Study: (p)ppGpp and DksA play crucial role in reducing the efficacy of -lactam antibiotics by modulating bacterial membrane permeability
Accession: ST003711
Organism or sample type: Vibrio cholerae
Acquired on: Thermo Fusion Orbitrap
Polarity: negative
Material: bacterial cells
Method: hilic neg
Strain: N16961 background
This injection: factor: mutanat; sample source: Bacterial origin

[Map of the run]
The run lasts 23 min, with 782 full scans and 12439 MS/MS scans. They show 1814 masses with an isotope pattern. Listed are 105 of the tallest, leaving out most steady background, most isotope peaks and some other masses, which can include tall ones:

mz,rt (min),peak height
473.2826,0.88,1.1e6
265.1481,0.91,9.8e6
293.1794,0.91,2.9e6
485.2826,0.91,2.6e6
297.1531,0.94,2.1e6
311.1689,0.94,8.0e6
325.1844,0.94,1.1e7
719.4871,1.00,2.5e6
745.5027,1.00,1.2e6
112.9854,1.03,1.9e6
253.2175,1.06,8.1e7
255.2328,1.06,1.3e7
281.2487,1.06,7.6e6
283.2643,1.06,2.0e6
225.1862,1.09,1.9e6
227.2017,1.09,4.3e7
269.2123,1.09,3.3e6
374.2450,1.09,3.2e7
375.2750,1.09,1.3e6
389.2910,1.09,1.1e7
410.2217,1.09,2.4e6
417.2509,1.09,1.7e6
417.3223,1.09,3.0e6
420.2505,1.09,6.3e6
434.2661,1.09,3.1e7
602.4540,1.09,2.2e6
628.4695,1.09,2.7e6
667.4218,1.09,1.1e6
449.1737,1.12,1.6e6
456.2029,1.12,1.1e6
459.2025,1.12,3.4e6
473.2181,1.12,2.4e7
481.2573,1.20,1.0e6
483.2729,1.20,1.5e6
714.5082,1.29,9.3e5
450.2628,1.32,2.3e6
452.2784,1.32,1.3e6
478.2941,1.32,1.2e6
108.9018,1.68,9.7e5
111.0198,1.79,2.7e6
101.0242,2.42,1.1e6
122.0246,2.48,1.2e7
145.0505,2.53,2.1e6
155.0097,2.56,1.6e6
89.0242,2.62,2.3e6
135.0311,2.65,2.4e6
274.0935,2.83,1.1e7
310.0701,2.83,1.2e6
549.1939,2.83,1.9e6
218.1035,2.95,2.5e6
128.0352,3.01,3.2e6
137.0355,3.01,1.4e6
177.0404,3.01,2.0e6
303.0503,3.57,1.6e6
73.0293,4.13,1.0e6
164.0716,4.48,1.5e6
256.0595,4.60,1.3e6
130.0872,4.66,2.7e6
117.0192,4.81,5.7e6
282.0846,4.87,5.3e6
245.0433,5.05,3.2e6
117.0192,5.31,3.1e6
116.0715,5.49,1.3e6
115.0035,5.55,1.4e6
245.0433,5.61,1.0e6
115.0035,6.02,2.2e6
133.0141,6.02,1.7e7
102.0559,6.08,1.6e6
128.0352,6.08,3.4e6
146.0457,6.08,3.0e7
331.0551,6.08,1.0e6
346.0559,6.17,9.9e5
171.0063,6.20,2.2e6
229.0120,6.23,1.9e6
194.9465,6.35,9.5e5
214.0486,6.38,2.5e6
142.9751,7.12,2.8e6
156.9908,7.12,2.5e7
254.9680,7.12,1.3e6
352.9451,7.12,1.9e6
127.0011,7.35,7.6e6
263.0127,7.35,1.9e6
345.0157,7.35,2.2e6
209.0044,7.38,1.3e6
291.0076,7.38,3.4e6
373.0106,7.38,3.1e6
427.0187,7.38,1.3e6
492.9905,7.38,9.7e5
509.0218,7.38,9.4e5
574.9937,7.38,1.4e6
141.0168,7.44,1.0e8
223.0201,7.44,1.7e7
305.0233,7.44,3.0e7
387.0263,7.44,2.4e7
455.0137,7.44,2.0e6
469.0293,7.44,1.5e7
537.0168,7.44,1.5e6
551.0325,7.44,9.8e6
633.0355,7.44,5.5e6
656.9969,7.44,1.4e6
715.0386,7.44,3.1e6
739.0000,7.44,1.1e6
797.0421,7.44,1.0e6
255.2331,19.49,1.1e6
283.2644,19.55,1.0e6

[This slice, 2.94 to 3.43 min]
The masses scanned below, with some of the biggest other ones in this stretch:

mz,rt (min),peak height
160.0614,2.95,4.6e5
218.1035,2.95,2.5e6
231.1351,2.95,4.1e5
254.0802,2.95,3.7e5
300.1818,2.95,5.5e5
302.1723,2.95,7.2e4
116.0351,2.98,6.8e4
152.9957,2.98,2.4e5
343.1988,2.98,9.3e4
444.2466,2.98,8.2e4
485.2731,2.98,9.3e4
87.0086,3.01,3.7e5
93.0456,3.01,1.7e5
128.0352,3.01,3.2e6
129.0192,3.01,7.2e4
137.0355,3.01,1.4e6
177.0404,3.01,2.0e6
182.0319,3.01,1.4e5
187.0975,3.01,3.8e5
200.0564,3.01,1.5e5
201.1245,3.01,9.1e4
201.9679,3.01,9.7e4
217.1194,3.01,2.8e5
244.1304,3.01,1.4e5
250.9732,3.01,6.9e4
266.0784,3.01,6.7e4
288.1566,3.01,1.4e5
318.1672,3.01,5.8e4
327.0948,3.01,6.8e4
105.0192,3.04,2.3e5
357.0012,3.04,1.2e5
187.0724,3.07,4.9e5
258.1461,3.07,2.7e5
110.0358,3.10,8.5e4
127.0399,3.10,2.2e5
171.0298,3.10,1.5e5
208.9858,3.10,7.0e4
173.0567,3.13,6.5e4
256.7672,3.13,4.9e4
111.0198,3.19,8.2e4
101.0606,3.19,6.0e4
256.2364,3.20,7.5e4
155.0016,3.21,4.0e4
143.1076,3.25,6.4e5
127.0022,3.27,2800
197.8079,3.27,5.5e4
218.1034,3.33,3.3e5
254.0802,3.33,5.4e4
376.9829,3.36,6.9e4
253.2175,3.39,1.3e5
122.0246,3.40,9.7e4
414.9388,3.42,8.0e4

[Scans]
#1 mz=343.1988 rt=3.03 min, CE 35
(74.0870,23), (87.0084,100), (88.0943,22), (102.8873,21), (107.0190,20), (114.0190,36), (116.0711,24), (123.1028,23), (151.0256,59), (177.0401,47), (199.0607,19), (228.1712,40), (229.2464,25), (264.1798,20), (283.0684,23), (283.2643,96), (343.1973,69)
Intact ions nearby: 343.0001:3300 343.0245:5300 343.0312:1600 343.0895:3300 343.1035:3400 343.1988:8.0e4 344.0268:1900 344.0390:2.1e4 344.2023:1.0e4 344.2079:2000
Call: No formula scored well. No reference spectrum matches.

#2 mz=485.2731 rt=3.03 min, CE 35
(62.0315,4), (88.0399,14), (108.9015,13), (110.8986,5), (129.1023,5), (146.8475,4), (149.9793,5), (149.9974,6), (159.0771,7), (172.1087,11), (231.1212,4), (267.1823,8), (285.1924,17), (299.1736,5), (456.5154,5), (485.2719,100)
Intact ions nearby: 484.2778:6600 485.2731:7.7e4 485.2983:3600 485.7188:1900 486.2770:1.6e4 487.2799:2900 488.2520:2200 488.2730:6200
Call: C21H37N6O7-; most likely C21H38N6O7 as [M-H]-. No structure assigned. A better scan would help confirm this. (p = 0.83).
Assigned peaks: 88.0399: C3H6NO2-; 129.1023: C6H13N2O-; 159.0771: C6H11N2O3-; 172.1087: C7H14N3O2-; 267.1823: C13H23N4O2-; 285.1924: C13H25N4O3-; 299.1736: C15H25NO5-•; 485.2719: precursor

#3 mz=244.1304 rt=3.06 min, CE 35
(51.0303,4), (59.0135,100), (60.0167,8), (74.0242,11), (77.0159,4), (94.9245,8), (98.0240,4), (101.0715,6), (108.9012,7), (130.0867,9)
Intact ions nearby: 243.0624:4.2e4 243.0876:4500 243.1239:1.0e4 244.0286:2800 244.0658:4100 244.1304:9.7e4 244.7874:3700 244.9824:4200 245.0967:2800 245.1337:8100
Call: The ion is C10H18N3O4-. (p = 0.99).
Assigned peaks: 59.0135: C2H3O2-; 74.0242: C2H4NO2-; 98.0240: C4H4NO2-; 101.0715: C4H9N2O-; 130.0867: C6H12NO2-

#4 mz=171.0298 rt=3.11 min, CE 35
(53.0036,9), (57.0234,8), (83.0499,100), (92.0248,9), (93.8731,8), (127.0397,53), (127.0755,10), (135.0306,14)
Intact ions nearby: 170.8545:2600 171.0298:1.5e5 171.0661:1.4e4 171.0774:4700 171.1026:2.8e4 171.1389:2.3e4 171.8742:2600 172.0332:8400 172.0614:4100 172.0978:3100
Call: C7H7O5-; most likely C7H8O5 as [M-H]-. No structure assigned. (p = 0.95).
Assigned peaks: 53.0036: C3HO-; 83.0499: C5H7O- (C2O4 lost); 127.0397: C6H7O3- (CO2 lost)
Candidates for C7H8O5 [M-H]-, with the chance of each: 2-oxohept-4-enedioate, O=C(O)CC=CCC(=O)C(=O)O 13%; 2-methylidene-3-oxohexanedioic acid, C=C(C(=O)O)C(=O)CCC(=O)O 9%; something else 78%

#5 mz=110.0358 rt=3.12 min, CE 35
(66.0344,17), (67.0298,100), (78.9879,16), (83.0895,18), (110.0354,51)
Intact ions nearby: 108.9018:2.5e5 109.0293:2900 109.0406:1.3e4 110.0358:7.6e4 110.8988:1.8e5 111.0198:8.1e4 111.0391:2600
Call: C4H4N3O-; most likely C4H5N3O as [M-H]-. No structure assigned. (p = 0.98).
Assigned peaks: 67.0298: C3H3N2- (HNCO lost); 110.0354: precursor
Candidates for C4H5N3O [M-H]-, with the chance of each: Cytosine, N=c1ccnc(O)[nH]1 14%; 1H-pyrazole-3-carboxamide, NC(=O)c1cc[nH]n1 3%; something else 83%

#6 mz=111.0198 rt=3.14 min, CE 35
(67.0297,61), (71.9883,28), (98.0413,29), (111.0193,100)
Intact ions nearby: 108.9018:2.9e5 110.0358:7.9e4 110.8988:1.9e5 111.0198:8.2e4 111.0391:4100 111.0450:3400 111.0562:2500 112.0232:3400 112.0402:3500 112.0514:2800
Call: The ion is C4H3N2O2-. (p = 0.96).
Assigned peaks: 67.0297: C3H3N2- (CO2 lost); 111.0193: precursor

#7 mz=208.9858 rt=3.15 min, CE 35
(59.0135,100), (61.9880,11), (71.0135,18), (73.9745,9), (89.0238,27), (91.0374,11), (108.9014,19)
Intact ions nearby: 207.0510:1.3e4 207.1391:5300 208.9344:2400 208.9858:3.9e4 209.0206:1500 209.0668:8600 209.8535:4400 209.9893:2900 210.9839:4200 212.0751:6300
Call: The ion is C6H6ClO6-. (p = 0.92). Class: Carboxylic acids and derivatives. This ion alone may not settle the call.
Assigned peaks: 59.0135: C2H3O2-; 71.0135: C3H3O2-; 89.0238: C3H5O3-

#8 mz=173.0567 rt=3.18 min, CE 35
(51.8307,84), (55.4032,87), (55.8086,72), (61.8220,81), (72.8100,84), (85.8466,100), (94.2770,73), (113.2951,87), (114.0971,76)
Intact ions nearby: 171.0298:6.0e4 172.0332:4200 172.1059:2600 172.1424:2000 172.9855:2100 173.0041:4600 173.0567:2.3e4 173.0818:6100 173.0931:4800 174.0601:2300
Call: The ion is C6H9N2O4-. A better scan would help confirm this. Much of the strong signal is not assigned to this ion.

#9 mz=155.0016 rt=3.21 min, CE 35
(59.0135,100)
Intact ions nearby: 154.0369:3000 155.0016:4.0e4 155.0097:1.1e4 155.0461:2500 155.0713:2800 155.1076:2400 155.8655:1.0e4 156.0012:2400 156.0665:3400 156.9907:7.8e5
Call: Ion formula probably C3H7O5S-. The call may need more than this one scan. (p = 0.84).
Assigned peaks: 59.0135: C2H3O2- (CH4O3S lost)
Candidates for C3H8O5S [M-H]-, with the chance of each: LLQ, O=S(=O)(O)CC(O)CO 45%; 2,2-dihydroxypropane-1-sulfonic acid, CC(O)(O)CS(=O)(=O)O 3%; something else 52%

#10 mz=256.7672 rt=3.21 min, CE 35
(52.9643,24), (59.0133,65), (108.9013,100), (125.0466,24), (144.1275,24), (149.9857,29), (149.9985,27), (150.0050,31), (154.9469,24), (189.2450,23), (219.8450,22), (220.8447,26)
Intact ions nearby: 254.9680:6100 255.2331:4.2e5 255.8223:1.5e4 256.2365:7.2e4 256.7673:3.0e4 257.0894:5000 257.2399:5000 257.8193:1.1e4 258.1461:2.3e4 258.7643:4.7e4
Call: Likely inorganic or metal-containing ion. A better scan would help confirm this. (p = 0.78) The spectrum may be mixed.

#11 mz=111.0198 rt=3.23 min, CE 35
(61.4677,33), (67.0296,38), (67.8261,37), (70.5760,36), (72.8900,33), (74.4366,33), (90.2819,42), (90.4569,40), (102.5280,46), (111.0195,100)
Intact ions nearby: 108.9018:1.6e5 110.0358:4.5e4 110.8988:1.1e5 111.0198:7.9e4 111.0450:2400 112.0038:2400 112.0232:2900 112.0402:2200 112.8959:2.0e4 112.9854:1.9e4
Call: Ion formula probably C4H3N2O2-. A better scan would help confirm this. Much of the strong signal is not assigned to this ion. The spectrum may be mixed.

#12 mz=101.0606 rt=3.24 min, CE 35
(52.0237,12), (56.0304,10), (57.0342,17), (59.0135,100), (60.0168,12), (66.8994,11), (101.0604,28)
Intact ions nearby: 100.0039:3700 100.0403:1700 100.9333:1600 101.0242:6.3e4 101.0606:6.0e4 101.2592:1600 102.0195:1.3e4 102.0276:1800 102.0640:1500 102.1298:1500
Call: C5H9O2-; most likely C5H10O2 as [M-H]-. No structure assigned. (p = 0.78) The spectrum may be mixed.
Assigned peaks: 57.0342: C3H5O- (C2H4O lost); 59.0135: C2H3O2- (C3H6 lost); 101.0604: precursor
Candidates for C5H10O2 [M-H]-, with the chance of each: isovalerate, CC(C)CC(=O)O 31%; Propyl acetate, CCCOC(C)=O 11%; Isopropyl acetate, CC(=O)OC(C)C 7%; Pivalic acid, CC(C)(C)C(=O)O 5%; Methyl isobutyrate, COC(=O)C(C)C 4%; something else 42%

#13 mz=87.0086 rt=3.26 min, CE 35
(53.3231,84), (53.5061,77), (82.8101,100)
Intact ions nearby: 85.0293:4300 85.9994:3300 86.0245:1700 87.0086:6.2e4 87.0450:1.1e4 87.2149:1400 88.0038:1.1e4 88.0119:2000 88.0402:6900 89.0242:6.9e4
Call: The ion is C3H3O3-. May be an in-source fragment. Much of the strong signal is not assigned to this ion.

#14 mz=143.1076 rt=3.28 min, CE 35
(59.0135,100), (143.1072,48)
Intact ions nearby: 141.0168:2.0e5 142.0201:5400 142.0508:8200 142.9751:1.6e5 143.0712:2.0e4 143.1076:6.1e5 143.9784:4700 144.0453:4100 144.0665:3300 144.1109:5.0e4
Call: C8H15O2-; most likely C8H16O2 as [M-H]-. No structure assigned. A better scan would help confirm this. (p = 0.74).
Assigned peaks: 59.0135: C2H3O2- (C6H12 lost); 143.1072: precursor
Candidates for C8H16O2 [M-H]-, with the chance of each: Hexyl acetate, CCCCCCOC(C)=O 22%; something else 78%

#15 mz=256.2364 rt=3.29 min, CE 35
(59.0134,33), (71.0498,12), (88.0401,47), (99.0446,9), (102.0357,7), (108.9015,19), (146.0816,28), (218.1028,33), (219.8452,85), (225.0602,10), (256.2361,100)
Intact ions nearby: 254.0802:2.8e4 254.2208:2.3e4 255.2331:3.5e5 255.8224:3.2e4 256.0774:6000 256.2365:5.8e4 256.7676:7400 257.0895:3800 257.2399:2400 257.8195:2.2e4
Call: The ion is C16H31O2-. The selected precursor is its M+1 isotope peak.

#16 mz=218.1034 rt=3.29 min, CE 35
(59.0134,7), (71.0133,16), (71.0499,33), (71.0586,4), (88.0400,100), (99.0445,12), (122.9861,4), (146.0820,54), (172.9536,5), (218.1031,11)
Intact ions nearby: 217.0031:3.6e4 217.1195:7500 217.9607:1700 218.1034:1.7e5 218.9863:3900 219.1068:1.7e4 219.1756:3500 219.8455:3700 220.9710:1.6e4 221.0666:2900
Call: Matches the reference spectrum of pantothenic acid. Formula C9H17NO5, ion [M-H]-, structure CC(C)(CO)C(O)C(=O)NCCC(=O)O. Compound class: Organooxygen compounds.
Assigned peaks: 59.0134: C2H3O2- acetate or sugar cross-ring ion; 71.0133: C3H3O2-; 71.0499: C4H7O-; 88.0400: C3H6NO2-; 99.0445: C5H7O2-; 146.0820: C6H12NO3- (C3H4O2 lost); 218.1031: precursor

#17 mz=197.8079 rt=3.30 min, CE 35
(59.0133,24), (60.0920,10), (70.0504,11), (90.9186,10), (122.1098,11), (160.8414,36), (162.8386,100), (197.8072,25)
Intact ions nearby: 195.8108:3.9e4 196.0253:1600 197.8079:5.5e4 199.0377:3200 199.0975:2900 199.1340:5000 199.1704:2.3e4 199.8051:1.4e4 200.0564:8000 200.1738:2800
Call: Likely inorganic or metal-containing ion. (p = 0.80)

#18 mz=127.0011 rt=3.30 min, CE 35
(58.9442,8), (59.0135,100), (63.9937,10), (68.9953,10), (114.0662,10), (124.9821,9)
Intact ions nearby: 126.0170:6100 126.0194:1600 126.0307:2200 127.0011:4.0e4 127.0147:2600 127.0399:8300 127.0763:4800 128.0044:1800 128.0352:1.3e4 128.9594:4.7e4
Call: C3H4NaO4-; most likely C3H6O4 as [M+Na-2H]-. No structure assigned. This ion alone may not settle the call. (p = 0.88).
Assigned peaks: 59.0135: C2H3O2- (CHNaO2 lost); 68.9953: CH2NaO2- (C2H2O2 lost)

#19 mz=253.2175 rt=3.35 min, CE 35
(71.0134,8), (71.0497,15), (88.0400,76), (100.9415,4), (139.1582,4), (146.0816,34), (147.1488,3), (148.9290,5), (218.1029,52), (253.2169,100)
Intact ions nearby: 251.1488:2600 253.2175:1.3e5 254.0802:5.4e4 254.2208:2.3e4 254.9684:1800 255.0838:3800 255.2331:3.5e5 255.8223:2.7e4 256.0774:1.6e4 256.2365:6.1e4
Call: The ion is C16H29O2-. Much of the strong signal is not assigned to this ion.

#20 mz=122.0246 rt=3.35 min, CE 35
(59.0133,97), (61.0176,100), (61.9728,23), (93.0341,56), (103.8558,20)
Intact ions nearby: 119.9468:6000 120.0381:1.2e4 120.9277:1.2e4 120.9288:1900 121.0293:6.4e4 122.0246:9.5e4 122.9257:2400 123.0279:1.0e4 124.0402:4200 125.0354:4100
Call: C6H4NO2-; most likely C6H5NO2 as [M-H]-. No structure assigned.

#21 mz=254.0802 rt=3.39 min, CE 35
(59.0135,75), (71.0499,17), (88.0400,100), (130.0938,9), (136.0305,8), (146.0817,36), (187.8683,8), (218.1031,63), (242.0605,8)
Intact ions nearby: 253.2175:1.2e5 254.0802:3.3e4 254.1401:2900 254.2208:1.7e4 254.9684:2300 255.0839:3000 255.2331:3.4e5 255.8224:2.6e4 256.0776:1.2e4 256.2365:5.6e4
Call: Elutes with scan 16, and the two masses fit one molecule, C9H17NO5, as [M-H]- there and [M+Cl]- here. [M+Cl]- of C9H17NO5; best candidate, uncertain: pantothenic acid, CC(C)(CO)C(O)C(=O)NCCC(=O)O. (p = 0.60).
Assigned peaks: 59.0135: C2H3O2-; 71.0499: C4H7O-; 88.0400: C3H6NO2-; 146.0817: C6H12NO3-; 218.1031: C9H16NO5- (HCl lost)
Candidates for C9H17NO5 [M+Cl]-, with the chance of each: pantothenic acid, CC(C)(CO)C(O)C(=O)NCCC(=O)O 60%; CC(=O)OCC(C)(C)C(O)C(=O)NCO (in silico) 3%; something else 37%

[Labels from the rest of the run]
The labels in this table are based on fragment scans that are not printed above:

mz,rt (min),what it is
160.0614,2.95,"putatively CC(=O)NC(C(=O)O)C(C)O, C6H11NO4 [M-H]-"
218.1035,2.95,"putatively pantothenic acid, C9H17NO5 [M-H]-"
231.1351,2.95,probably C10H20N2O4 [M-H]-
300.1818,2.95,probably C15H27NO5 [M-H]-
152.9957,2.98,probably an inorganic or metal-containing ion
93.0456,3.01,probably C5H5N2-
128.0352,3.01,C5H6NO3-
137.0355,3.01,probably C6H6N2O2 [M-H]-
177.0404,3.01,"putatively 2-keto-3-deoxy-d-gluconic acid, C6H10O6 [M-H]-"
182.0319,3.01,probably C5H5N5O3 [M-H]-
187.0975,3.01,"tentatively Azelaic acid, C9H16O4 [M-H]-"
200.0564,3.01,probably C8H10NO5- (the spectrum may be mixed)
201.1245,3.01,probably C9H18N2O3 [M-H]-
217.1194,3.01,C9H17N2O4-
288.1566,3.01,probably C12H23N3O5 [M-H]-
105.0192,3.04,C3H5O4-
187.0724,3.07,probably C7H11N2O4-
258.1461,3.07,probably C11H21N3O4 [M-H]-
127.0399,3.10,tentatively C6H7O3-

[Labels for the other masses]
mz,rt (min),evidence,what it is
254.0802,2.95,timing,probably [M+Cl]- of the molecule that gives 218.1035 (putatively pantothenic acid)
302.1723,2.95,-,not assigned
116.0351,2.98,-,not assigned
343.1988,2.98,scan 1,not assigned
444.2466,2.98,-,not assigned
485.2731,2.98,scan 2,probably C21H38N6O7 [M-H]-
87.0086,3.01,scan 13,probably C3H3O3- (the spectrum may be mixed)
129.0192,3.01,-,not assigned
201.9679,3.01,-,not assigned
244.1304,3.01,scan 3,C10H18N3O4-
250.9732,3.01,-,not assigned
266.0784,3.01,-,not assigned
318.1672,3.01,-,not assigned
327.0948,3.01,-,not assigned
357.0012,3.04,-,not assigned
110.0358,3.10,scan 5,probably C4H5N3O [M-H]-
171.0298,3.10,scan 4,probably C7H8O5 [M-H]-
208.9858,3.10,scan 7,probably C6H6ClO6-
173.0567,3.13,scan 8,probably C6H9N2O4- (the spectrum may be mixed)
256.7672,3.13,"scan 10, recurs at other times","probably an inorganic or metal-containing ion (perhaps background, or a peak's tail)"
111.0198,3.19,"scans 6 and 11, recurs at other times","C4H3N2O2- (perhaps background, or a peak's tail)"
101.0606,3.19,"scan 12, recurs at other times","probably C5H10O2 [M-H]- (the spectrum may be mixed) (perhaps background, or a peak's tail)"
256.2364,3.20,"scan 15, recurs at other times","perhaps an isotope peak of C16H31O2- (perhaps background, or a peak's tail)"
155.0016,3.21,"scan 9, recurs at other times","tentatively C3H7O5S- (perhaps background, or a peak's tail)"
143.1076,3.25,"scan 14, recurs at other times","probably C8H16O2 [M-H]- (perhaps background, or a peak's tail)"
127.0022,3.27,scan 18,probably C3H6O4 [M+Na-2H]-
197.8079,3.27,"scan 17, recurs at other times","probably an inorganic or metal-containing ion (perhaps background, or a peak's tail)"
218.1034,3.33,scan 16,"putatively pantothenic acid, C9H17NO5 [M-H]-"
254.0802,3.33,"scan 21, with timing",probably [M+Cl]- of the molecule that gives 218.1034 (putatively pantothenic acid)
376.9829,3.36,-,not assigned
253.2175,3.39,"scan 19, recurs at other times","probably C16H29O2- (the spectrum may be mixed) (perhaps background, or a peak's tail)"
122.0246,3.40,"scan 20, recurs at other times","probably C6H5NO2 [M-H]- (perhaps background, or a peak's tail)"
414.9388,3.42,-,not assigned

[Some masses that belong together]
- At 2.95 min, 2 masses probably come from one molecule, putatively pantothenic acid (C9H17NO5): 218.1035 [M-H]- and 254.0802 [M+Cl]-.
- At 3.33 min, 2 masses probably come from one molecule, putatively pantothenic acid (C9H17NO5): 218.1034 [M-H]- and 254.0802 [M+Cl]-.